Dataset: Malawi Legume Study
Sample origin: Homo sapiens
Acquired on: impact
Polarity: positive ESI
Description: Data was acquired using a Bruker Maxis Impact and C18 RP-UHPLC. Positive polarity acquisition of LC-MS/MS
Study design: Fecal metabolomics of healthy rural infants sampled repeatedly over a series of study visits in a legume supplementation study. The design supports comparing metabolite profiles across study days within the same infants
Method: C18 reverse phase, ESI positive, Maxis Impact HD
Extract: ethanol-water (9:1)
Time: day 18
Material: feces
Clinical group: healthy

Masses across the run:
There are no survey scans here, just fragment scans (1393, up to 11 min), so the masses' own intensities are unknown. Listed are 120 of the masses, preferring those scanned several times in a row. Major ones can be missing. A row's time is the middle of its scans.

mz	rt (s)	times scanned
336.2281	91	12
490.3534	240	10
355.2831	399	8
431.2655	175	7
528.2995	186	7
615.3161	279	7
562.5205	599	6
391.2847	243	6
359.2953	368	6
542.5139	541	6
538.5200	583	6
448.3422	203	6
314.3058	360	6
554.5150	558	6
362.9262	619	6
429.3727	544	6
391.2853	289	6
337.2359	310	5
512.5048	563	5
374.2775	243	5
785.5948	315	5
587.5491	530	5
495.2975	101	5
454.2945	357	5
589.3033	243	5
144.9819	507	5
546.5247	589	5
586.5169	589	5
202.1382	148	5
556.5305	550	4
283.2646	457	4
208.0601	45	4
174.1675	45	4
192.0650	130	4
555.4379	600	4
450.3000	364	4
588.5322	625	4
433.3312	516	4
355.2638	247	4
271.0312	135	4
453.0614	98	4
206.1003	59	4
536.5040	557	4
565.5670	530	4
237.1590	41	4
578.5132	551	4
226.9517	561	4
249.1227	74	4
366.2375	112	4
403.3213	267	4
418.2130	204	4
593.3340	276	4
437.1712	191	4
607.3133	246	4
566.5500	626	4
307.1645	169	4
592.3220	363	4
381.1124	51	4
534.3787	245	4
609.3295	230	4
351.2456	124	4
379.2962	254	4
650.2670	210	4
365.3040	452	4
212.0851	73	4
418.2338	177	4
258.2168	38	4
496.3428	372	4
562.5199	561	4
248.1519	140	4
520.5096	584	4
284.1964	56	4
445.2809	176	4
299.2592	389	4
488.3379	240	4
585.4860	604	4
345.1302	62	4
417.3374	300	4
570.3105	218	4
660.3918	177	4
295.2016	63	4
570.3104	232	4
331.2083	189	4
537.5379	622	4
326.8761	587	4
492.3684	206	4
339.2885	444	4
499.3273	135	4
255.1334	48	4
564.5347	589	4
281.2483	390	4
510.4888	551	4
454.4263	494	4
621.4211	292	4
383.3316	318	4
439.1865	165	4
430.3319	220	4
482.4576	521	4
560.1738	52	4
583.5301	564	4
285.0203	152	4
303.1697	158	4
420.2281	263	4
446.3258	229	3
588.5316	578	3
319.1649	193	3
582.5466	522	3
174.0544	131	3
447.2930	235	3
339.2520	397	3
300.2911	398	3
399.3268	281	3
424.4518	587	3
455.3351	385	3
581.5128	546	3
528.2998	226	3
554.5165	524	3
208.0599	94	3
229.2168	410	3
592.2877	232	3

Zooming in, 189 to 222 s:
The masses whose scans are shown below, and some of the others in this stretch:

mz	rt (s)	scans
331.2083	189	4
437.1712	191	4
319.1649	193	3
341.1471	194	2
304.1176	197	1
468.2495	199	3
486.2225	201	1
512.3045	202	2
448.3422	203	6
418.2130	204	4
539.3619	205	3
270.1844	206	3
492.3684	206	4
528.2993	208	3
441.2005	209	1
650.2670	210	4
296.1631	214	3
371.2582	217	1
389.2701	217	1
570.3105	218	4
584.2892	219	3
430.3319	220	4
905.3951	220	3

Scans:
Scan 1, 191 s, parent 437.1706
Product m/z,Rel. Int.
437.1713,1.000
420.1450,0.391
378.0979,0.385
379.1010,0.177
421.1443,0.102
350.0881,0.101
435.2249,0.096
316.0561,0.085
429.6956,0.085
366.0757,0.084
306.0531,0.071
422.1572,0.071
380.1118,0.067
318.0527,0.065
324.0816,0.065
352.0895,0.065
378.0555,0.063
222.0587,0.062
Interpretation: Best ion formula, uncertain: C24H25N2O6+. This scan alone may not settle the call. Confidence 0.74.
Fragment ions:
378.0979 C21H16NO6+ (loss of C3H9N)
380.1118 C21H18NO6+ (loss of C3H7N)
420.1450 C24H22NO6+ (loss of NH3)
437.1713 precursor

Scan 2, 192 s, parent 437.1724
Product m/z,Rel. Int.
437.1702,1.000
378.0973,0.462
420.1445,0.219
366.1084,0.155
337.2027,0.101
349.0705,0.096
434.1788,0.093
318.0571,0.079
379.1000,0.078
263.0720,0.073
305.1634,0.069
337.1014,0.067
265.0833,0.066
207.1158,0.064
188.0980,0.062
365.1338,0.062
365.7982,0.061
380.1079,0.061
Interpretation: Best ion formula, uncertain: C24H25N2O6+. This scan alone may not settle the call.

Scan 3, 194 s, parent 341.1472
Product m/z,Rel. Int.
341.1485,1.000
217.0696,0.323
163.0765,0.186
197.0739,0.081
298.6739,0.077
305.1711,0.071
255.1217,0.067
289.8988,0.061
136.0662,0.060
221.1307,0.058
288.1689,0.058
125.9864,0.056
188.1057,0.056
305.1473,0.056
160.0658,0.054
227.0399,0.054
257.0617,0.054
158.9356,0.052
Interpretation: Best ion formula, uncertain: C17H22N2NaO4+. This scan alone may not settle the call.

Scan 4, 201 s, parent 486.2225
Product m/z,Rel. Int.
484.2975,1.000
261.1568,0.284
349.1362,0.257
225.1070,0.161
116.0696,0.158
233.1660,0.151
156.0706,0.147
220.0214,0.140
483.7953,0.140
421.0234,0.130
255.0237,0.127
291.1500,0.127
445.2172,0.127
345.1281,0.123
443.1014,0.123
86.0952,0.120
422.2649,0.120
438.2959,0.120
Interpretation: By mass alone: 116.0696 C5H10NO2+, 86.0952 C5H12N+.

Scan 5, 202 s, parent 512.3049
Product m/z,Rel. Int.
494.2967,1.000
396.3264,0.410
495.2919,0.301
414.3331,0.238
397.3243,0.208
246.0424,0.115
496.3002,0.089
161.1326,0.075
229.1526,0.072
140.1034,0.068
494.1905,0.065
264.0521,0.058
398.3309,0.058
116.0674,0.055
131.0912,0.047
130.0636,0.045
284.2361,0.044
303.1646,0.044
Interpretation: Best ion formula, uncertain: C27H46NO6S+. This scan alone may not settle the call.

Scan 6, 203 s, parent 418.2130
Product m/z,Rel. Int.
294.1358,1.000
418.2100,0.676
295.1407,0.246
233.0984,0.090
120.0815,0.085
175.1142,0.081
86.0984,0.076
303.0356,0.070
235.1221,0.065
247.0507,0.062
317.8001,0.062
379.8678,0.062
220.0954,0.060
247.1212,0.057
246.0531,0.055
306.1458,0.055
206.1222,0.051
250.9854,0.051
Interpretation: Best ion formula, uncertain: C25H28N3O3+. This scan alone may not settle the call. Confidence 0.82.
Structure candidates, most likely first:
Milveterol, O=CNc1cc(C(O)CNCCc2ccc(NCC(O)c3ccccc3)cc2)ccc1O as [M+H-H2O]+ 0.09
CCc1cc(C(=O)OOCc2ccccc2)c(C)nc1-c1ccc2c(ccn2C)c1 as [M+NH4]+ 0.03
something else 0.88
Fragment ions:
120.0815 C8H10N+
220.0954 C12H14NO3+
235.1221 C16H15N2+
247.1212 C17H15N2+
306.1458 C20H20NO2+
418.2100 precursor

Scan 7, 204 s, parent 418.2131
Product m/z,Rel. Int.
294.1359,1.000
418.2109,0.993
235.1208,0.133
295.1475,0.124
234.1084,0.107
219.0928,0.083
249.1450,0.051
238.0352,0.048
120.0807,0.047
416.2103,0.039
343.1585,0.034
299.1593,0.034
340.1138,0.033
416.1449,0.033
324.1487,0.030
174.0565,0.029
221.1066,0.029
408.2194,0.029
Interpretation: Ion C25H28N3O3+, likely [M+H]+ of C25H27N3O3; structure open. This scan alone may not settle the call. Confidence 0.71.
Fragment ions:
120.0807 C8H10N+
235.1208 C16H15N2+
295.1475 C23H19+
418.2109 precursor

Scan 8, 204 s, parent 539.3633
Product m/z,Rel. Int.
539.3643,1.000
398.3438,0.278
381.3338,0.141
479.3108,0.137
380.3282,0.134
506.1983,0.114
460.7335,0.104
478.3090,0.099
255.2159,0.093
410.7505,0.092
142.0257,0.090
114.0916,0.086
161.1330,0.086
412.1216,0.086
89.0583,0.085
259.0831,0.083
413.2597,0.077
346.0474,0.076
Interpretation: Mass differences fit C2H8NO4P to 398.3438. By mass alone: 161.1330 C12H17+, 114.0916 C6H12NO+, 89.0583 C4H9O2+. Often a marker: 89.0583 (polyethylene glycol unit); isomers are possible.

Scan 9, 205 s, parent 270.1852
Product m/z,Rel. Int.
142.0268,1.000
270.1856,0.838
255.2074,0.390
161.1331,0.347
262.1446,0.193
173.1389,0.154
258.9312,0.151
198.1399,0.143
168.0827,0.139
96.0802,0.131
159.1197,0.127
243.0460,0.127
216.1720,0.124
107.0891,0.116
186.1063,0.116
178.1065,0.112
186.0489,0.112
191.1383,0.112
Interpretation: Best ion formula, uncertain: C18H24NO+. Much of the strong signal is not assigned to this ion.

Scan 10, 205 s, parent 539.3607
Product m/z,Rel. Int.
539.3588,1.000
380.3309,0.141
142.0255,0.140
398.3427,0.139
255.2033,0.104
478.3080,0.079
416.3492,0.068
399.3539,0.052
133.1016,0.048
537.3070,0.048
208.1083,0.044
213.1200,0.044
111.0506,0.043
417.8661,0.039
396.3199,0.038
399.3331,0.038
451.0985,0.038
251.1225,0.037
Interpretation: Mass differences fit C2H8NO4P to 398.3427. By mass alone: 133.1016 C10H13+.

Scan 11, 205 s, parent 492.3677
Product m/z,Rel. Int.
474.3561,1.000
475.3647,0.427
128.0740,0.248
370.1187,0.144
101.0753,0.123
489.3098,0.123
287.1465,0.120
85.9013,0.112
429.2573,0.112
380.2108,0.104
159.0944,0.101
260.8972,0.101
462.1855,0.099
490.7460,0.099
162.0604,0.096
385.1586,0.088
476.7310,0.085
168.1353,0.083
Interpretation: Best ion formula, uncertain: C29H50NO5+. Confidence 0.60.
Fragment ions:
474.3561 C29H48NO4+ (loss of H2O)

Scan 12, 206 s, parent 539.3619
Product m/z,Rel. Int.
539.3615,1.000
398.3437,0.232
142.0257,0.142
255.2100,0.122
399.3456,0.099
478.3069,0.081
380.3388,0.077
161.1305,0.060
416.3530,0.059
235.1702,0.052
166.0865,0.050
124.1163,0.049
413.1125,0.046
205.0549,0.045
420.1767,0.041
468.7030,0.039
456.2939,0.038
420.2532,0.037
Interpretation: Mass differences fit C2H8NO4P to 398.3437.

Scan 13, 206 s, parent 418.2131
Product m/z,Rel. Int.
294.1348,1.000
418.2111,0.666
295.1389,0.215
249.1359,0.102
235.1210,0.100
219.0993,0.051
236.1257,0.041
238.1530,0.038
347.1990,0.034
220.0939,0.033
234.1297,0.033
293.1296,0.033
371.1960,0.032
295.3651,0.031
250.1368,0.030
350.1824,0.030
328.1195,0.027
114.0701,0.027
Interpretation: Ion C25H28N3O3+, likely [M+H]+ of C25H27N3O3; structure open. This scan alone may not settle the call. Confidence 0.74.
Structure candidates, most likely first:
Milveterol, O=CNc1cc(C(O)CNCCc2ccc(NCC(O)c3ccccc3)cc2)ccc1O as [M+H-H2O]+ 0.07
CCc1cc(C(=O)OOCc2ccccc2)c(C)nc1-c1ccc2c(ccn2C)c1 as [M+NH4]+ 0.05
something else 0.88
Fragment ions:
235.1210 C16H15N2+
418.2111 precursor

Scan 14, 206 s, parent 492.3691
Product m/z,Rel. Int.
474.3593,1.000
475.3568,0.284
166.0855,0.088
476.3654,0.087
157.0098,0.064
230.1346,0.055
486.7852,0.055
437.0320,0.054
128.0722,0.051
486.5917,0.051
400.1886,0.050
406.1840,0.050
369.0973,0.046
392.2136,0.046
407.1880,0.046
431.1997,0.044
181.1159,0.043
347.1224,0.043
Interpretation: Best ion formula, uncertain: C29H50NO5+. Confidence 0.59.
Fragment ions:
166.0855 C9H12NO2+
474.3593 C29H48NO4+ (loss of H2O)

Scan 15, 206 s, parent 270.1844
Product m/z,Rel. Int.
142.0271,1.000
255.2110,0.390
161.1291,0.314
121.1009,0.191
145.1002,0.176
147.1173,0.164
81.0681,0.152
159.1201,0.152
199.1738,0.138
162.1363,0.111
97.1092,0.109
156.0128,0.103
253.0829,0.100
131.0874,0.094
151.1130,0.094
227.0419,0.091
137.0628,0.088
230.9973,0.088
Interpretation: By mass alone: 147.1173 C11H15+, 121.1009 C9H13+.

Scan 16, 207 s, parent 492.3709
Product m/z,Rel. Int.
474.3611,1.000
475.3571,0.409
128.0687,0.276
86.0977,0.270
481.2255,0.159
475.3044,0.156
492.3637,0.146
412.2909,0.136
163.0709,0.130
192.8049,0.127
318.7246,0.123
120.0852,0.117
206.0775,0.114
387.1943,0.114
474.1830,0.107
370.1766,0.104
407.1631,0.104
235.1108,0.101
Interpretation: Best ion formula, uncertain: C29H50NO5+. This scan alone may not settle the call.

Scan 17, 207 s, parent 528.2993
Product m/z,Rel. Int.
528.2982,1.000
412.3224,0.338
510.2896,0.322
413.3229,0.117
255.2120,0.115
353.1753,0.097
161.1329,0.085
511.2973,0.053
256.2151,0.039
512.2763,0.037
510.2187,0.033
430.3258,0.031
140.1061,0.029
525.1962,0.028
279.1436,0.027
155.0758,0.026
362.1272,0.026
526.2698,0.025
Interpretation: Ion C27H46NO7S+, likely [M+H]+ of C27H45NO7S; structure open. Confidence 0.83.
Fragment ions:
140.1061 C8H14NO+
161.1329 C12H17+
255.2120 C16H31S+
279.1436 C12H23O7+
353.1753 C19H29O4S+
362.1272 C15H24NO7S+
412.3224 C24H46NO2S+
510.2896 C27H44NO6S+ (loss of H2O)
528.2982 precursor

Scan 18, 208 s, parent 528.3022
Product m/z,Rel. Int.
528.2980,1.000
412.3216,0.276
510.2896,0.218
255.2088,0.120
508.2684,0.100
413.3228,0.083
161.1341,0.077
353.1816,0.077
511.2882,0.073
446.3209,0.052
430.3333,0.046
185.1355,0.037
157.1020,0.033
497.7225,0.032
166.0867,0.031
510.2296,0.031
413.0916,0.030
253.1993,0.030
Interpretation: Ion C27H46NO7S+, likely [M+H]+ of C27H45NO7S; structure open. This scan alone may not settle the call. Confidence 0.77.
Fragment ions:
161.1341 C9H21S+
166.0867 C9H12NO2+
185.1355 C11H21S+
253.1993 C16H29S+
255.2088 C19H27+
412.3216 C24H46NO2S+
430.3333 C27H44NO3+ (loss of H2O4S)
510.2896 C27H44NO6S+ (loss of H2O)
528.2980 precursor

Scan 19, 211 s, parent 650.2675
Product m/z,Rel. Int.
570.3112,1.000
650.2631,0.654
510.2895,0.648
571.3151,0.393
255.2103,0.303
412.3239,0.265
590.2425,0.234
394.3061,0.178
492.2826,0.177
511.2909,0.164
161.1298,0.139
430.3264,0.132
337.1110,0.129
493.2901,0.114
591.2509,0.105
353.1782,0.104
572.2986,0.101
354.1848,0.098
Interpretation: Mass differences fit C2H4O2 to 590.2425, SO3 to 570.3112.

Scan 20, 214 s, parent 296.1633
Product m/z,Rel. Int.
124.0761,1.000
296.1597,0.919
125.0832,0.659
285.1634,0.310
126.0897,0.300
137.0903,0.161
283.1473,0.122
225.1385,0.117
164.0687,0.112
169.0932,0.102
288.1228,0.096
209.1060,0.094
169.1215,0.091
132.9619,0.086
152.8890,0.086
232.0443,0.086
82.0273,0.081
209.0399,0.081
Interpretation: By mass alone: 124.0761 C7H10NO+.

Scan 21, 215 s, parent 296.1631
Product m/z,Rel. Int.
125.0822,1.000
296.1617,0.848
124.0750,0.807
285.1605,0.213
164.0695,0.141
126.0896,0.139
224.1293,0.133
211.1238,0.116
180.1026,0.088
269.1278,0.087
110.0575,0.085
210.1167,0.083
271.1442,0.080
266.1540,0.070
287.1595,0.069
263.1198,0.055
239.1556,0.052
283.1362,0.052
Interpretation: Ion C19H22NO2+, likely [M+H]+ of C19H21NO2; structure open. This scan alone may not settle the call. Confidence 0.70.
Fragment ions:
124.0750 C7H10NO+
126.0896 C7H12NO+
164.0695 C9H10NO2+
180.1026 C10H14NO2+
266.1540 C18H20NO+ (loss of CH2O)
296.1617 precursor

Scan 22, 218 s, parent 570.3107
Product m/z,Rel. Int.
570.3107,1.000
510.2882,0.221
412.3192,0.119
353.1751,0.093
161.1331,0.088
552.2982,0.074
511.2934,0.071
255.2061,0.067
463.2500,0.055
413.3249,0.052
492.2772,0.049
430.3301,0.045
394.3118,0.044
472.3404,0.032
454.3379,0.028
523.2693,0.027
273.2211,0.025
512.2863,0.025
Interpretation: Ion C29H48NO8S+, likely [M+H]+ of C29H47NO8S; structure open. Confidence 0.89.
Fragment ions:
161.1331 C12H17+
273.2211 C19H29O+
353.1751 C19H29O4S+
412.3192 C27H42NO2+
463.2500 C26H39O5S+
472.3404 C29H46NO4+ (loss of H2O4S)
492.2772 C27H42NO5S+ (loss of C2H6O3)
510.2882 C27H44NO6S+ (loss of C2H4O2)
523.2693 C28H43O7S+ (loss of CH5NO)
552.2982 C29H46NO7S+ (loss of H2O)
570.3107 precursor

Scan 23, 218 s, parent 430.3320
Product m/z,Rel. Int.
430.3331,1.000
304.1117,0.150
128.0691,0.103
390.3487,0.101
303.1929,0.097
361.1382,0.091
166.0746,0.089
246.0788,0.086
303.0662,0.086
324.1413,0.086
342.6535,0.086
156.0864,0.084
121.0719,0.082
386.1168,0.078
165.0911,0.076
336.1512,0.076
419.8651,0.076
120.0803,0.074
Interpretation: Best ion formula, uncertain: C27H44NO3+.

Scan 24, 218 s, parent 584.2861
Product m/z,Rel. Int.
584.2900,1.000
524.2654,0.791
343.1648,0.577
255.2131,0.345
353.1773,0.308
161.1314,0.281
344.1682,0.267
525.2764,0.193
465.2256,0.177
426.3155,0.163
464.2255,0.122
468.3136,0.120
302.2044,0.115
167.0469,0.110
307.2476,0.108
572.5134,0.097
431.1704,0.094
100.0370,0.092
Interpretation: Mass differences fit C2H4O2 to 524.2654. Candidate ion formulas, none certain: C27H47NNaO9S+ 0.10.

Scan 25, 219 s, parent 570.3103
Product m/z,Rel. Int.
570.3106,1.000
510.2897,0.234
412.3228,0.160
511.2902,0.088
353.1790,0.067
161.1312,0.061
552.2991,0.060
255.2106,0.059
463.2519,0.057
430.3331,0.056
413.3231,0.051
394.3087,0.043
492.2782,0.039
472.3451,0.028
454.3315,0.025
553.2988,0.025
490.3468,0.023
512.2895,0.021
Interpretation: Ion C29H48NO8S+, likely [M+H]+ of C29H47NO8S; structure open. Confidence 0.89.
Fragment ions:
161.1312 C12H17+
255.2106 C19H27+
353.1790 C19H29O4S+
394.3087 C27H40NO+
454.3315 C26H48NO3S+
463.2519 C26H39O5S+
492.2782 C27H42NO5S+ (loss of C2H6O3)
510.2897 C27H44NO6S+ (loss of C2H4O2)
552.2991 C29H46NO7S+ (loss of H2O)
570.3106 precursor

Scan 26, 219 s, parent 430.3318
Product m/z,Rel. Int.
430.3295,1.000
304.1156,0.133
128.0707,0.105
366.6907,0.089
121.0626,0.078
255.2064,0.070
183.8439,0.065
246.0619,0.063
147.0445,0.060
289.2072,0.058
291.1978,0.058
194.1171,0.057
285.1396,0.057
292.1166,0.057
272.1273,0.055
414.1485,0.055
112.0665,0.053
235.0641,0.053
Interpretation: Best ion formula, uncertain: C27H44NO3+.

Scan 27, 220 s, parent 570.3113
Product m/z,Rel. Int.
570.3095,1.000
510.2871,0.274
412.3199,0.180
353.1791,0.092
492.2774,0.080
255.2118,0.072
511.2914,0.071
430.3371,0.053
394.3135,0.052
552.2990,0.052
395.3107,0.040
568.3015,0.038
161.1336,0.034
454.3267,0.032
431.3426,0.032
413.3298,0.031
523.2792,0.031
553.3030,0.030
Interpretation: Ion C29H48NO8S+, likely [M+H]+ of C29H47NO8S; structure open. Confidence 0.88.
Fragment ions:
353.1791 C19H29O4S+
492.2774 C27H42NO5S+ (loss of C2H6O3)
510.2871 C27H44NO6S+ (loss of C2H4O2)
552.2990 C29H46NO7S+ (loss of H2O)
570.3095 precursor

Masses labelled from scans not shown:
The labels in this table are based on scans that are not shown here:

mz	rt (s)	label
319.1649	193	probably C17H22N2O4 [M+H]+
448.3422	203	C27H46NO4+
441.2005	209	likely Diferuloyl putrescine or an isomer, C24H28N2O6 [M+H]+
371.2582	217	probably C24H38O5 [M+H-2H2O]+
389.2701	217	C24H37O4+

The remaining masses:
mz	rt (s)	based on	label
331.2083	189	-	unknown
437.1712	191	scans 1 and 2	tentatively C24H25N2O6+
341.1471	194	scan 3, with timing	probably [M+Na]+ of the molecule that gives 319.1649 (C17H22N2O4)
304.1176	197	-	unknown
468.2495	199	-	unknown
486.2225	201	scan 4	unknown
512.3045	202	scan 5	tentatively C27H46NO6S+
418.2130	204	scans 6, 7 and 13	probably C25H27N3O3 [M+H]+
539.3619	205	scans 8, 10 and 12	unknown
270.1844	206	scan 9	tentatively C18H24NO+ (the spectrum may be mixed)
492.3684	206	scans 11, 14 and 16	tentatively C29H50NO5+
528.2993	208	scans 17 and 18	probably C27H45NO7S [M+H]+
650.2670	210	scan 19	unknown
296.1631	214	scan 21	probably C19H21NO2 [M+H]+
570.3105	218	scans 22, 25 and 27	probably C29H47NO8S [M+H]+
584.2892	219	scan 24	unknown
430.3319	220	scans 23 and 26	tentatively C27H44NO3+
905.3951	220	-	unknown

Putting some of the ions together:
- At 193 s, 2 masses probably come from one molecule, C17H22N2O4: 319.1649 [M+H]+ and 341.1471 [M+Na]+.